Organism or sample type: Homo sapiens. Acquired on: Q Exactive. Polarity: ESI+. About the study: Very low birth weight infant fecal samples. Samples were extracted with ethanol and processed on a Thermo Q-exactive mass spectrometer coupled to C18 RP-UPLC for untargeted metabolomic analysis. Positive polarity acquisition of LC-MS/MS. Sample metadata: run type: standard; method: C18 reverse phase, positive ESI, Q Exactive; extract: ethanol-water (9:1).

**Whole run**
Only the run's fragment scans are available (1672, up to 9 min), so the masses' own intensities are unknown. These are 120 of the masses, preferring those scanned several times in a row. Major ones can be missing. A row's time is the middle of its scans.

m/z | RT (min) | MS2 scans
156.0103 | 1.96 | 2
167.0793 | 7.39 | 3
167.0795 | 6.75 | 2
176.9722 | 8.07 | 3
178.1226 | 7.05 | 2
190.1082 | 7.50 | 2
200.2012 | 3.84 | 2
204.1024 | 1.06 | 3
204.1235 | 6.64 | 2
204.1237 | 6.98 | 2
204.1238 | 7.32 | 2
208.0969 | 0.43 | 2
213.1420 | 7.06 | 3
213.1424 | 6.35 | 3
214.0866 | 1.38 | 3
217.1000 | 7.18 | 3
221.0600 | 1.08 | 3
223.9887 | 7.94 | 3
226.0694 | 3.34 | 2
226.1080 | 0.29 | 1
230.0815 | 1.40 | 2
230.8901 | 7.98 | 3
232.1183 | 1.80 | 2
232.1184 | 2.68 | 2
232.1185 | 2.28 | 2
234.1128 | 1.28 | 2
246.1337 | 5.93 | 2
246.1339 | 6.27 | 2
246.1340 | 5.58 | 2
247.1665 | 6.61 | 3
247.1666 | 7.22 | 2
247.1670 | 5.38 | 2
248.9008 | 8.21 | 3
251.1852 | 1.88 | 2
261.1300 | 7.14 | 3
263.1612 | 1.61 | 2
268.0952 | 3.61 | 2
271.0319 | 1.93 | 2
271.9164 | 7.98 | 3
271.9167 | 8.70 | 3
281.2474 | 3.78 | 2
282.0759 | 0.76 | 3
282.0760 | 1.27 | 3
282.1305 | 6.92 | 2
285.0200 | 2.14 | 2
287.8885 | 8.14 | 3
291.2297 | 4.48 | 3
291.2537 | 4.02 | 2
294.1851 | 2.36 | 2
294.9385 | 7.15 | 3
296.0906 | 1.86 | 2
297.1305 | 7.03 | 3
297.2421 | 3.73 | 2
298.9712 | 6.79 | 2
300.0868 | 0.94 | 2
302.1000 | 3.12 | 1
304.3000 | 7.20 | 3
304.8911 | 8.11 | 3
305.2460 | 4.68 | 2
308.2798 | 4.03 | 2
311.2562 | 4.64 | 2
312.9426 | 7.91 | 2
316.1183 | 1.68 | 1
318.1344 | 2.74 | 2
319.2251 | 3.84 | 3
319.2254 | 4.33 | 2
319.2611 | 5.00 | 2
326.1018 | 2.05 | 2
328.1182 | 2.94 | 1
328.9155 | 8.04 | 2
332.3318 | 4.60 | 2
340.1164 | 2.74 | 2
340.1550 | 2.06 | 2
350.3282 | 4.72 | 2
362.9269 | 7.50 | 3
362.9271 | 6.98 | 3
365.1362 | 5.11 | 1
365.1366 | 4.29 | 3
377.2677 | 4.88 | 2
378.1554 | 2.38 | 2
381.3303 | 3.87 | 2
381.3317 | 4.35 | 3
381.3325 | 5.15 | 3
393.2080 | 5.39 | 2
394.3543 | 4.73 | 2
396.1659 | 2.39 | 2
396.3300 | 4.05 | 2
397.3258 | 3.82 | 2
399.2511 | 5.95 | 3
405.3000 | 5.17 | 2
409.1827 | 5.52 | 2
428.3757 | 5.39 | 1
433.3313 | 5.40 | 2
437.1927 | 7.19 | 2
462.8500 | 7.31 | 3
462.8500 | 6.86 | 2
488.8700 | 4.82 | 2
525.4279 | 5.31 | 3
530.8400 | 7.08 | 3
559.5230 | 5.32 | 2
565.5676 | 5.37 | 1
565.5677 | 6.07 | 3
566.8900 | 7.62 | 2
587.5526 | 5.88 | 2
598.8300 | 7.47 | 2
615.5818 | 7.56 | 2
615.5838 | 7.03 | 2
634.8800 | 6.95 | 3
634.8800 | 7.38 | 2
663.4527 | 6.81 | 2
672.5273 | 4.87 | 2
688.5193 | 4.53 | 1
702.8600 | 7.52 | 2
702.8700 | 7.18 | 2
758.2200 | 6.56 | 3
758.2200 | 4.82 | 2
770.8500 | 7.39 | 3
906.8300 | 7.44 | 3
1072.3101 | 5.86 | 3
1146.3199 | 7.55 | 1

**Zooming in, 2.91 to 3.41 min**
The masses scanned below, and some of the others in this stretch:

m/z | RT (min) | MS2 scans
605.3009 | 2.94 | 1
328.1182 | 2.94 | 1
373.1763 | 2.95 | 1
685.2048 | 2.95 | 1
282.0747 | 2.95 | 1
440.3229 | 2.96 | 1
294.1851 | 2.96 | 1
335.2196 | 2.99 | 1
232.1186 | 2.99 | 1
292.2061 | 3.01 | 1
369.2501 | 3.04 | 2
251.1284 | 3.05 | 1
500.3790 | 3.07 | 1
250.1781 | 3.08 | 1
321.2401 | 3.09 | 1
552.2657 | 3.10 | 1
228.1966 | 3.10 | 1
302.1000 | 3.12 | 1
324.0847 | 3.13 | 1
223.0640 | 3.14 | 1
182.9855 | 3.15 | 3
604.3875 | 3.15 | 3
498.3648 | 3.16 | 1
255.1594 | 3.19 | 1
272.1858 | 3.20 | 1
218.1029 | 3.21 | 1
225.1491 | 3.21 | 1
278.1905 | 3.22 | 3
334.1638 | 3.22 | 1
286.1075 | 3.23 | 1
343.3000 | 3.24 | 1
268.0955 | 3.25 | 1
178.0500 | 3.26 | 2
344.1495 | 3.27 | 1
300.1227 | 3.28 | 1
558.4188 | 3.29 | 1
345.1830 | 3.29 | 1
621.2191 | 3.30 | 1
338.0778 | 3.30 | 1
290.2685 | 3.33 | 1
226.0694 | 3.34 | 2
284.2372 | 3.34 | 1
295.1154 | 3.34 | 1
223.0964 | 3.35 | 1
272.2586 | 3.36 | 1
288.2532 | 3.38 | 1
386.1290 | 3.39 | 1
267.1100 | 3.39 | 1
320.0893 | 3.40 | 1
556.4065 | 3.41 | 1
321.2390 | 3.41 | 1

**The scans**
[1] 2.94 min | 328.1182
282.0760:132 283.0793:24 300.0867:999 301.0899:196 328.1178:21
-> Ion C18H18NO5+, likely [M+H]+ of C18H17NO5; structure open. Confidence 0.94.
Peak formulas, by exact mass:
  328.1178: C18H18NO5+ (precursor)
  300.0867: C16H14NO5+ loss of C2H4
  282.0760: C16H12NO4+ loss of C2H6O

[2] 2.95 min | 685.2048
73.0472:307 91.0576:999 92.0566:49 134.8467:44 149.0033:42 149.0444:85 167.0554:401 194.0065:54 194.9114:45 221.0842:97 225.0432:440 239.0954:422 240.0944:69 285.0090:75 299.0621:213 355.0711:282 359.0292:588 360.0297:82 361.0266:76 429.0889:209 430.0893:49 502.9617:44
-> Likely siloxane background ion. Confidence 0.95.

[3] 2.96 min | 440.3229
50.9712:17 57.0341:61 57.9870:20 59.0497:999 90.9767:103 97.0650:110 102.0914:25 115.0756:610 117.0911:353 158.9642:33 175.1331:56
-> Ion C21H46NO8+, likely [M+NH4]+ of C21H42O8; structure open. Confidence 0.99. Class: Organooxygen compounds.
Peak formulas, by exact mass:
  175.1331: C9H19O3+
  117.0911: C6H13O2+
  115.0756: C6H11O2+
  97.0650: C6H9O+
  59.0497: C3H7O+
  57.0341: C3H5O+
Candidates for C21H42O8 [M+NH4]+, with the chance of each:
  0.10 CC(O)COC(C)COC(C)COC(C)COC(C)COC(C)COCC1CO1 (in silico)
  0.03 CC(=O)COC(C)COC(C)COC(C)COC(C)COC(C)COC(C)CO (in silico)
  0.87 none of these

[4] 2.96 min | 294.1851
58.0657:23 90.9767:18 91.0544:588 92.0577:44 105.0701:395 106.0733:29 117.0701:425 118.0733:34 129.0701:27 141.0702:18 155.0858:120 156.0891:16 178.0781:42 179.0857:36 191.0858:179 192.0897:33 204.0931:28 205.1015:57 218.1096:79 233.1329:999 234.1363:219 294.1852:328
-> Ion formula C20H24NO+; adduct and structure open. Confidence 1.00. Class: Dibenzocycloheptenes.
Peak formulas, by exact mass:
  294.1852: C20H24NO+ (precursor)
  233.1329: C18H17+ loss of C2H7NO
  205.1015: C16H13+ loss of C4H11NO
  191.0858: C15H11+
  155.0858: C12H11+
  117.0701: C9H9+
  105.0701: C8H9+
  91.0544: C7H7+

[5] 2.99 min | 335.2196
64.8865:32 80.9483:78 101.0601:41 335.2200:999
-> Ion formula probably C18H32NaO4+.

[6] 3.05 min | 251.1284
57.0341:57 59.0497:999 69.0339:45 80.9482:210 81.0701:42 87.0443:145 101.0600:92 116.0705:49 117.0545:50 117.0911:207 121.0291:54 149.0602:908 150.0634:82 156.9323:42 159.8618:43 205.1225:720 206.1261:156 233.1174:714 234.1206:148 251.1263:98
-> Ion C14H19O4+, likely [M+H]+ of C14H18O4; structure open. Confidence 0.91. Class: Organooxygen compounds.
Peak formulas, by exact mass:
  251.1263: C14H19O4+ (precursor)
  233.1174: C14H17O3+ loss of H2O
  205.1225: C13H17O2+ loss of CH2O2
  149.0602: C9H9O2+
  121.0291: C7H5O2+
  117.0911: C6H13O2+
  117.0545: C5H9O3+
  101.0600: C5H9O2+
  87.0443: C4H7O2+
  81.0701: C6H9+
  69.0339: C4H5O+
  59.0497: C3H7O+
  57.0341: C3H5O+
Candidates for C14H18O4 [M+H]+, with the chance of each:
  0.05 5-(4-methoxy-3-methylphenyl)-3-methyl-5-oxopentanoic acid, COc1ccc(C(=O)CC(C)CC(=O)O)cc1C
  0.03 5-(4-methoxy-2-methylphenyl)-3-methyl-5-oxopentanoic acid, COc1ccc(C(=O)CC(C)CC(=O)O)c(C)c1
  0.03 5-(3-methoxy-4-methylphenyl)-3-methyl-5-oxopentanoic acid, COc1cc(C(=O)CC(C)CC(=O)O)ccc1C
  0.89 none of these

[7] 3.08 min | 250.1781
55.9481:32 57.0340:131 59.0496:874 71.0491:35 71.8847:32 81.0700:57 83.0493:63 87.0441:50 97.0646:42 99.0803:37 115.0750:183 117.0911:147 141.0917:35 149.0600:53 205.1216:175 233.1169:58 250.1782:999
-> Ion formula C13H25NNaO2+; adduct and structure open. This ion alone may not settle the call. Confidence 0.98.
Peak formulas, by exact mass:
  250.1782: C13H25NNaO2+ (precursor)
  141.0917: C8H13O2+
  117.0911: C6H13O2+
  115.0750: C6H11O2+
  99.0803: C6H11O+
  97.0646: C6H9O+
  87.0441: C4H7O2+
  83.0493: C5H7O+
  81.0700: C6H9+
  71.0491: C4H7O+
  59.0496: C3H7O+
  57.0340: C3H5O+

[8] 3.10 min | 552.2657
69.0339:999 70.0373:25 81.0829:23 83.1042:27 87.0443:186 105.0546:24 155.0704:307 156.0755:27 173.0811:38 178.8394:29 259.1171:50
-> Likely CC(O)CC(=O)OC(C)CC(=O)OC(C)CC(=O)OC(C)CC(=O)OC(C)CC(=O)OC(C)CC(=O)O (C24H38O13, [M+NH4]+). Confidence 0.78. Class: Carboxylic acids and derivatives.
Peak formulas, by exact mass:
  259.1171: C12H19O6+
  155.0704: C8H11O3+
  87.0443: C4H7O2+
  69.0339: C4H5O+
Candidates for C24H38O13 [M+NH4]+, with the chance of each:
  0.78 CC(O)CC(=O)OC(C)CC(=O)OC(C)CC(=O)OC(C)CC(=O)OC(C)CC(=O)OC(C)CC(=O)O
  0.22 none of these

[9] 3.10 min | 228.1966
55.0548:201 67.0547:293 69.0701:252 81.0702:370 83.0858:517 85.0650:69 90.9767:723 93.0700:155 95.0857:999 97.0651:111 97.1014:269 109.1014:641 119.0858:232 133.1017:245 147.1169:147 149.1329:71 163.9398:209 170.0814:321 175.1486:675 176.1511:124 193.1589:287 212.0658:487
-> Ion formula C13H26NO2+; adduct and structure open. Confidence 1.00.
Peak formulas, by exact mass:
  193.1589: C13H21O+ loss of H2O + NH3
  175.1486: C13H19+ loss of 2 H2O + NH3
  149.1329: C11H17+
  147.1169: C11H15+
  133.1017: C10H13+
  119.0858: C9H11+
  109.1014: C8H13+
  97.1014: C7H13+
  97.0651: C6H9O+
  95.0857: C7H11+
  93.0700: C7H9+
  85.0650: C5H9O+
  83.0858: C6H11+
  81.0702: C6H9+
  69.0701: C5H9+
  67.0547: C5H7+
  55.0548: C4H7+

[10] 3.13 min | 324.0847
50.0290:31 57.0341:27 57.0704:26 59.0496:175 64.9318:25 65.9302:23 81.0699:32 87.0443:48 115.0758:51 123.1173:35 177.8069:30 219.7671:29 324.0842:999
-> Ion formula probably C16H15NNaO5+. This ion alone may not settle the call. Confidence 0.81.
Peak formulas, by exact mass:
  324.0842: C16H15NNaO5+ (precursor)
  115.0758: C6H11O2+
  87.0443: C4H7O2+
  81.0699: C6H9+
  59.0496: C3H7O+
  57.0704: C4H9+
  57.0341: C3H5O+

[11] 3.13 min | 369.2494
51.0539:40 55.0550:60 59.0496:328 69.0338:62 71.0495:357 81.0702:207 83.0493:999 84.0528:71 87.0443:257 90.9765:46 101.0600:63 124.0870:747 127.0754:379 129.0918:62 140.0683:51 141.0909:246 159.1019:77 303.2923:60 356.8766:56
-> Ion formula probably C17H37O8+. Confidence 0.58.
Peak formulas, by exact mass:
  159.1019: C8H15O3+
  141.0909: C8H13O2+
  129.0918: C7H13O2+
  127.0754: C7H11O2+
  101.0600: C5H9O2+
  87.0443: C4H7O2+
  83.0493: C5H7O+
  81.0702: C6H9+
  71.0495: C4H7O+
  69.0338: C4H5O+
  59.0496: C3H7O+
  55.0550: C4H7+
Candidates for C17H36O8 [M+H]+, with the chance of each:
  0.13 OCCCOCC(COCCCO)(COCCCO)COCCCO
  0.13 pentaerythritol propoxylate (5/4 PO/OH), CC(O)COCC(COCC(C)O)(COCC(C)O)COCC(C)O
  0.74 none of these

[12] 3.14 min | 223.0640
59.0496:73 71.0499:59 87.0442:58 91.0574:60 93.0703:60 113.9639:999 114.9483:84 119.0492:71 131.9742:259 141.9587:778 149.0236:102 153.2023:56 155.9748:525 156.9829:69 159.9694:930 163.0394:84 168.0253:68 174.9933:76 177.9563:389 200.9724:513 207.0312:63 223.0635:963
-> Likely inorganic or metal-containing ion. This scan alone may not settle the call. Confidence 0.78.

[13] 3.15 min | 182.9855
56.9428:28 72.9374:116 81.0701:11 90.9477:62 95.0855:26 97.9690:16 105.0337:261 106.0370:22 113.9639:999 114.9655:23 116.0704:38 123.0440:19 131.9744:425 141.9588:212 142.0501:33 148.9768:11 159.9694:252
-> Likely inorganic or metal-containing ion. Confidence 0.80.

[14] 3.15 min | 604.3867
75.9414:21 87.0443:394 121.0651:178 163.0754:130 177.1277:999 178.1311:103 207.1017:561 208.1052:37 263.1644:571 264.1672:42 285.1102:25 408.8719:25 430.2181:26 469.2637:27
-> Likely Cc1cc(CCC(=O)OCCOCCOCCOC(=O)CCc2cc(C)c(O)c(C(C)(C)C)c2)cc(C(C)(C)C)c1O (C34H50O8, [M+NH4]+). Confidence 0.85. Class: Benzene and substituted derivatives.
Peak formulas, by exact mass:
  263.1644: C16H23O3+
  207.1017: C12H15O3+
  177.1277: C12H17O+
  163.0754: C10H11O2+
  121.0651: C8H9O+
  87.0443: C4H7O2+
Candidates for C34H50O8 [M+NH4]+, with the chance of each:
  0.85 Cc1cc(CCC(=O)OCCOCCOCCOC(=O)CCc2cc(C)c(O)c(C(C)(C)C)c2)cc(C(C)(C)C)c1O
  0.15 none of these

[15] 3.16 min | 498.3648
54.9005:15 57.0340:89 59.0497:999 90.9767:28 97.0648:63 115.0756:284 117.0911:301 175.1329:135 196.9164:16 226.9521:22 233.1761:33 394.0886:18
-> Ion C24H52NO9+, likely [M+NH4]+ of C24H48O9; structure open. Confidence 0.88. Class: Organooxygen compounds.
Peak formulas, by exact mass:
  175.1329: C9H19O3+
  117.0911: C6H13O2+
  115.0756: C6H11O2+
  97.0648: C6H9O+
  59.0497: C3H7O+
  57.0340: C3H5O+

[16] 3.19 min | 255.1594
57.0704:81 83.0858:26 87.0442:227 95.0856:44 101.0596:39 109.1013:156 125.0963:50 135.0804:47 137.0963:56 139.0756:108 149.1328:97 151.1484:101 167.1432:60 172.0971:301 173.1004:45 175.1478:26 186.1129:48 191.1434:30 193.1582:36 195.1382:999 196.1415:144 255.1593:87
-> Ion C14H23O4+, likely [M+H]+ of C14H22O4; structure open. Confidence 0.88.
Peak formulas, by exact mass:
  255.1593: C14H23O4+ (precursor)
  195.1382: C12H19O2+ loss of C2H4O2
  167.1432: C11H19O+ loss of C3H4O3
  151.1484: C11H19+
  149.1328: C11H17+
  139.0756: C8H11O2+
  137.0963: C9H13O+
  135.0804: C9H11O+
  125.0963: C8H13O+
  109.1013: C8H13+
  95.0856: C7H11+
  87.0442: C4H7O2+
  57.0704: C4H9+

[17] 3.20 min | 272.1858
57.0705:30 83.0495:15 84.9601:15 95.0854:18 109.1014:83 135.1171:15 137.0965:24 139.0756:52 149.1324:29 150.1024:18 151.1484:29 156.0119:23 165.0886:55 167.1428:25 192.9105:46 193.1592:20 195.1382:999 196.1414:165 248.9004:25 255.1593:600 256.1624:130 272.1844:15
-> Elutes with scan 16, and together they fit one molecule, C14H22O4, as [M+H]+ there and [M+NH4]+ here. That would make the ion C14H26NO4+.
Peak formulas, by exact mass:
  272.1844: C14H26NO4+ (precursor)
  255.1593: C14H23O4+ loss of NH3
  195.1382: C12H19O2+ loss of C2H7NO2
  139.0756: C8H11O2+
  109.1014: C8H13+
Candidates for C14H22O4 [M+NH4]+, with the chance of each:
  0.17 CCC1(C(C)C)OC(=O)C(=C(C)OC(C)=O)C1C
  0.06 CC(C)(C)CC(C)(C)C1=CC(=O)OC1CC(=O)O
  0.05 CCC1(CC)OC(=O)C(=C(C)OC(C)=O)C1(C)C
  0.72 none of these

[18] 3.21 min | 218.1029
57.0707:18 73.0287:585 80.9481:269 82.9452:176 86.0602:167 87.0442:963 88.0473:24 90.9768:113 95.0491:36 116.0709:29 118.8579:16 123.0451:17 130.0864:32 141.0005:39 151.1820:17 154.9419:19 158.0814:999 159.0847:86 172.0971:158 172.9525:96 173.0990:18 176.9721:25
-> Ion C9H16NO5+, likely [M+H]+ of C9H15NO5; structure open. Confidence 0.82.
Peak formulas, by exact mass:
  172.0971: C8H14NO3+ loss of CH2O2
  158.0814: C7H12NO3+ loss of C2H4O2
  87.0442: C4H7O2+
  86.0602: C4H8NO+
  73.0287: C3H5O2+

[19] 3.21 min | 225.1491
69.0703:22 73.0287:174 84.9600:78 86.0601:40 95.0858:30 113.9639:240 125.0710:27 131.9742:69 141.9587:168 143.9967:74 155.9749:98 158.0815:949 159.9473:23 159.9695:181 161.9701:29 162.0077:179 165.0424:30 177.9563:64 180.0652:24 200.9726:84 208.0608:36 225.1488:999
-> Ion formula C13H21O3+; adduct and structure open. This scan alone may not settle the call. Some main peaks are unassigned, so the spectrum may be mixed.

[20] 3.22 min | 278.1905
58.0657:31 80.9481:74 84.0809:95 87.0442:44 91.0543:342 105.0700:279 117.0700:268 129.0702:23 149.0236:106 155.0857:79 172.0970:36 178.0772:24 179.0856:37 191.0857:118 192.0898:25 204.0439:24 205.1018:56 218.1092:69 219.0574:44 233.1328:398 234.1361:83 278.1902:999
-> Ion formula C20H24N+; adduct and structure open. Confidence 1.00. Class: Dibenzocycloheptenes.
Peak formulas, by exact mass:
  278.1902: C20H24N+ (precursor)
  233.1328: C18H17+ loss of C2H7N
  218.1092: C17H14+•
  205.1018: C16H13+ loss of C4H11N
  191.0857: C15H11+ loss of C5H13N
  179.0856: C14H11+ loss of C6H13N
  155.0857: C12H11+
  129.0702: C10H9+
  117.0700: C9H9+
  105.0700: C8H9+
  91.0543: C7H7+
  84.0809: C5H10N+
  58.0657: C3H8N+

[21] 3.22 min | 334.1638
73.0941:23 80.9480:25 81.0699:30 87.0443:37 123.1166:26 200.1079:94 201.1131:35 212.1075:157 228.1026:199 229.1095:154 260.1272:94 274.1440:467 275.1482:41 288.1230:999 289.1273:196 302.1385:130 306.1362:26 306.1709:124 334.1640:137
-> Ion C18H24NO5+, likely [M+H]+ of C18H23NO5; structure open. Confidence 0.87.
Peak formulas, by exact mass:
  334.1640: C18H24NO5+ (precursor)
  306.1709: C17H24NO4+ loss of CO
  302.1385: C17H20NO4+ loss of CH4O
  288.1230: C16H18NO4+ loss of C2H6O
  274.1440: C16H20NO3+ loss of C2H4O2
  260.1272: C15H18NO3+ loss of C3H6O2
  229.1095: C14H15NO2+•
  228.1026: C14H14NO2+
  212.1075: C14H14NO+
  200.1079: C13H14NO+

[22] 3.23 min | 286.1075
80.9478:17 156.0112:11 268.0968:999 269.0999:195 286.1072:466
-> Likely Coumarin 343, O=C(O)c1cc2cc3c4c(c2oc1=O)CCCN4CCC3 (C16H15NO4, [M+H]+). Confidence 0.75. Class: Coumarins and derivatives.
Peak formulas, by exact mass:
  286.1072: C16H16NO4+ (precursor)
  268.0968: C16H14NO3+ loss of H2O
Candidates for C16H15NO4 [M+H]+, with the chance of each:
  0.75 Coumarin 343, O=C(O)c1cc2cc3c4c(c2oc1=O)CCCN4CCC3
  0.25 none of these

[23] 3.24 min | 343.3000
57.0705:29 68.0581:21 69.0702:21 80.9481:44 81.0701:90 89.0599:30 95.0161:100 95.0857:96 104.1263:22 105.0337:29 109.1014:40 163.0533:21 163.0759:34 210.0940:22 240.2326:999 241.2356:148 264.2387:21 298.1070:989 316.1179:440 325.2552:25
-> By mass alone: 95.0857 C7H11+, 81.0701 C6H9+.

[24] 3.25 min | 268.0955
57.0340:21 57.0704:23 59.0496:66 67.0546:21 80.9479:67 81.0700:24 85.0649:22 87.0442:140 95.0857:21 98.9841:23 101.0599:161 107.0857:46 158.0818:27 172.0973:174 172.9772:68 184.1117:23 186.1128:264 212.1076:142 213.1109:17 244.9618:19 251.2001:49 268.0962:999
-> Ion formula probably C16H14NO3+. This scan alone may not settle the call.

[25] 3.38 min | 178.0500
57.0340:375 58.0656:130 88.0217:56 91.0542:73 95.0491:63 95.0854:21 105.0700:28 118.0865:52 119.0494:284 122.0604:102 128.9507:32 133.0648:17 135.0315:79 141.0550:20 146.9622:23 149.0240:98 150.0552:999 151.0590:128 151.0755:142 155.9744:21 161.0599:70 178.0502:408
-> Ion C9H8NO3+, likely [M+H]+ of C9H7NO3; structure open. Confidence 0.89.
Peak formulas, by exact mass:
  178.0502: C9H8NO3+ (precursor)
  150.0552: C8H8NO2+ loss of CO
  149.0240: C8H5O3+ loss of CH3N
  122.0604: C7H8NO+ loss of C2O2
  119.0494: C8H7O+ loss of CHNO2
  95.0491: C6H7O+ loss of C3HNO2
  91.0542: C7H7+ loss of C2HNO3
  57.0340: C3H5O+

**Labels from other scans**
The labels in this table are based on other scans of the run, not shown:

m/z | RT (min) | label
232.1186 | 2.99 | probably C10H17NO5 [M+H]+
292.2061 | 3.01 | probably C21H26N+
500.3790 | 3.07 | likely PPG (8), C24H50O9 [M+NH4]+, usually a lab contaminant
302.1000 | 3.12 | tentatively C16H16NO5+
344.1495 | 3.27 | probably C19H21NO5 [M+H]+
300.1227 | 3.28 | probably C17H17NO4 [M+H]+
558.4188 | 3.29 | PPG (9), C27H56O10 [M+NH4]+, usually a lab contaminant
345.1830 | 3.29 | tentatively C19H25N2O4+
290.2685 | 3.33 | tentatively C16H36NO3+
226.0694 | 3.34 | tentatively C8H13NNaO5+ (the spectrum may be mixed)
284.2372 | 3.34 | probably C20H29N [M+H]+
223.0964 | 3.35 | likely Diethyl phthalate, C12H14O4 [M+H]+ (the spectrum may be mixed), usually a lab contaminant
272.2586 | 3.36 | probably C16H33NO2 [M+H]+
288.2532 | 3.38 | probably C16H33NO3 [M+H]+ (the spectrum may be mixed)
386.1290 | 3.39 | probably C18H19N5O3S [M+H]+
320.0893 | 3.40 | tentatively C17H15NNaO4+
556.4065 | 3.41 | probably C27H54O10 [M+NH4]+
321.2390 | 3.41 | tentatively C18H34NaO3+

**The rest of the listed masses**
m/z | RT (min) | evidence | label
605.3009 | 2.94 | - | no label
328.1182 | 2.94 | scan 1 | probably C18H17NO5 [M+H]+
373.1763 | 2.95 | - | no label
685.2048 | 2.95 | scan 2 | probably a siloxane background ion
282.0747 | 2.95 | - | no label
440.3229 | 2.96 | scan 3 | probably C21H42O8 [M+NH4]+
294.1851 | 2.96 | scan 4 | C20H24NO+
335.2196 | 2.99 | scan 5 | tentatively C18H32NaO4+
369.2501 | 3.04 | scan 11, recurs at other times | tentatively C17H37O8+ (perhaps background, or a peak's tail)
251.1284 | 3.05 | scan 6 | probably C14H18O4 [M+H]+
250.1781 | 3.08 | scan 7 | probably C13H25NNaO2+
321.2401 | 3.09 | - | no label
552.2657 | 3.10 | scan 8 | likely CC(O)CC(=O)OC(C)CC(=O)OC(C)CC(=O)OC(C)CC(=O)OC(C)CC(=O)OC(C)CC(=O)O, C24H38O13 [M+NH4]+, usually a lab contaminant
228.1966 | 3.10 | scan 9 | C13H26NO2+
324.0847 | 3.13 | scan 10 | tentatively C16H15NNaO5+
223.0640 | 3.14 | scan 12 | probably an inorganic or metal-containing ion
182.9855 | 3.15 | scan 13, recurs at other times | probably an inorganic or metal-containing ion (perhaps background, or a peak's tail)
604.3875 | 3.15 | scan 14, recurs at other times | likely Cc1cc(CCC(=O)OCCOCCOCCOC(=O)CCc2cc(C)c(O)c(C(C)(C)C)c2)cc(C(C)(C)C)c1O, C34H50O8 [M+NH4]+, usually a lab contaminant (perhaps background, or a peak's tail)
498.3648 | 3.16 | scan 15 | probably C24H48O9 [M+NH4]+
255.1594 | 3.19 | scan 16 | probably C14H22O4 [M+H]+
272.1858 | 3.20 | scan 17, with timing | probably [M+NH4]+ of the molecule that gives 255.1594 (C14H22O4)
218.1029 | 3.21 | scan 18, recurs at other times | probably C9H15NO5 [M+H]+ (perhaps background, or a peak's tail)
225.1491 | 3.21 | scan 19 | probably C13H21O3+ (the spectrum may be mixed)
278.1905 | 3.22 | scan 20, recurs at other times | C20H24N+ (perhaps background, or a peak's tail)
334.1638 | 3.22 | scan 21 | probably C18H23NO5 [M+H]+
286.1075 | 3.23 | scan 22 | likely Coumarin 343, C16H15NO4 [M+H]+, usually a lab contaminant
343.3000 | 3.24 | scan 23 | no label
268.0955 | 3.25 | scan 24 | tentatively C16H14NO3+
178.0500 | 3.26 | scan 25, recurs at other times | probably C9H7NO3 [M+H]+ (perhaps background, or a peak's tail)
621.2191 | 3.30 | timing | probably [2M+Na]+ of the molecule that gives 300.1227 (C17H17NO4)
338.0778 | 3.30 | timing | probably [M+K]+ of the molecule that gives 300.1227 (C17H17NO4)
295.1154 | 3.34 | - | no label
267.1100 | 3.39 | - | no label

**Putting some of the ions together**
- At 3.19 min, 2 masses probably come from one molecule, C14H22O4: 255.1594 [M+H]+ and 272.1858 [M+NH4]+.
- At 3.28 min, 3 masses probably come from one molecule, C17H17NO4: 300.1227 [M+H]+, 338.0778 [M+K]+ and 621.2191 [2M+Na]+.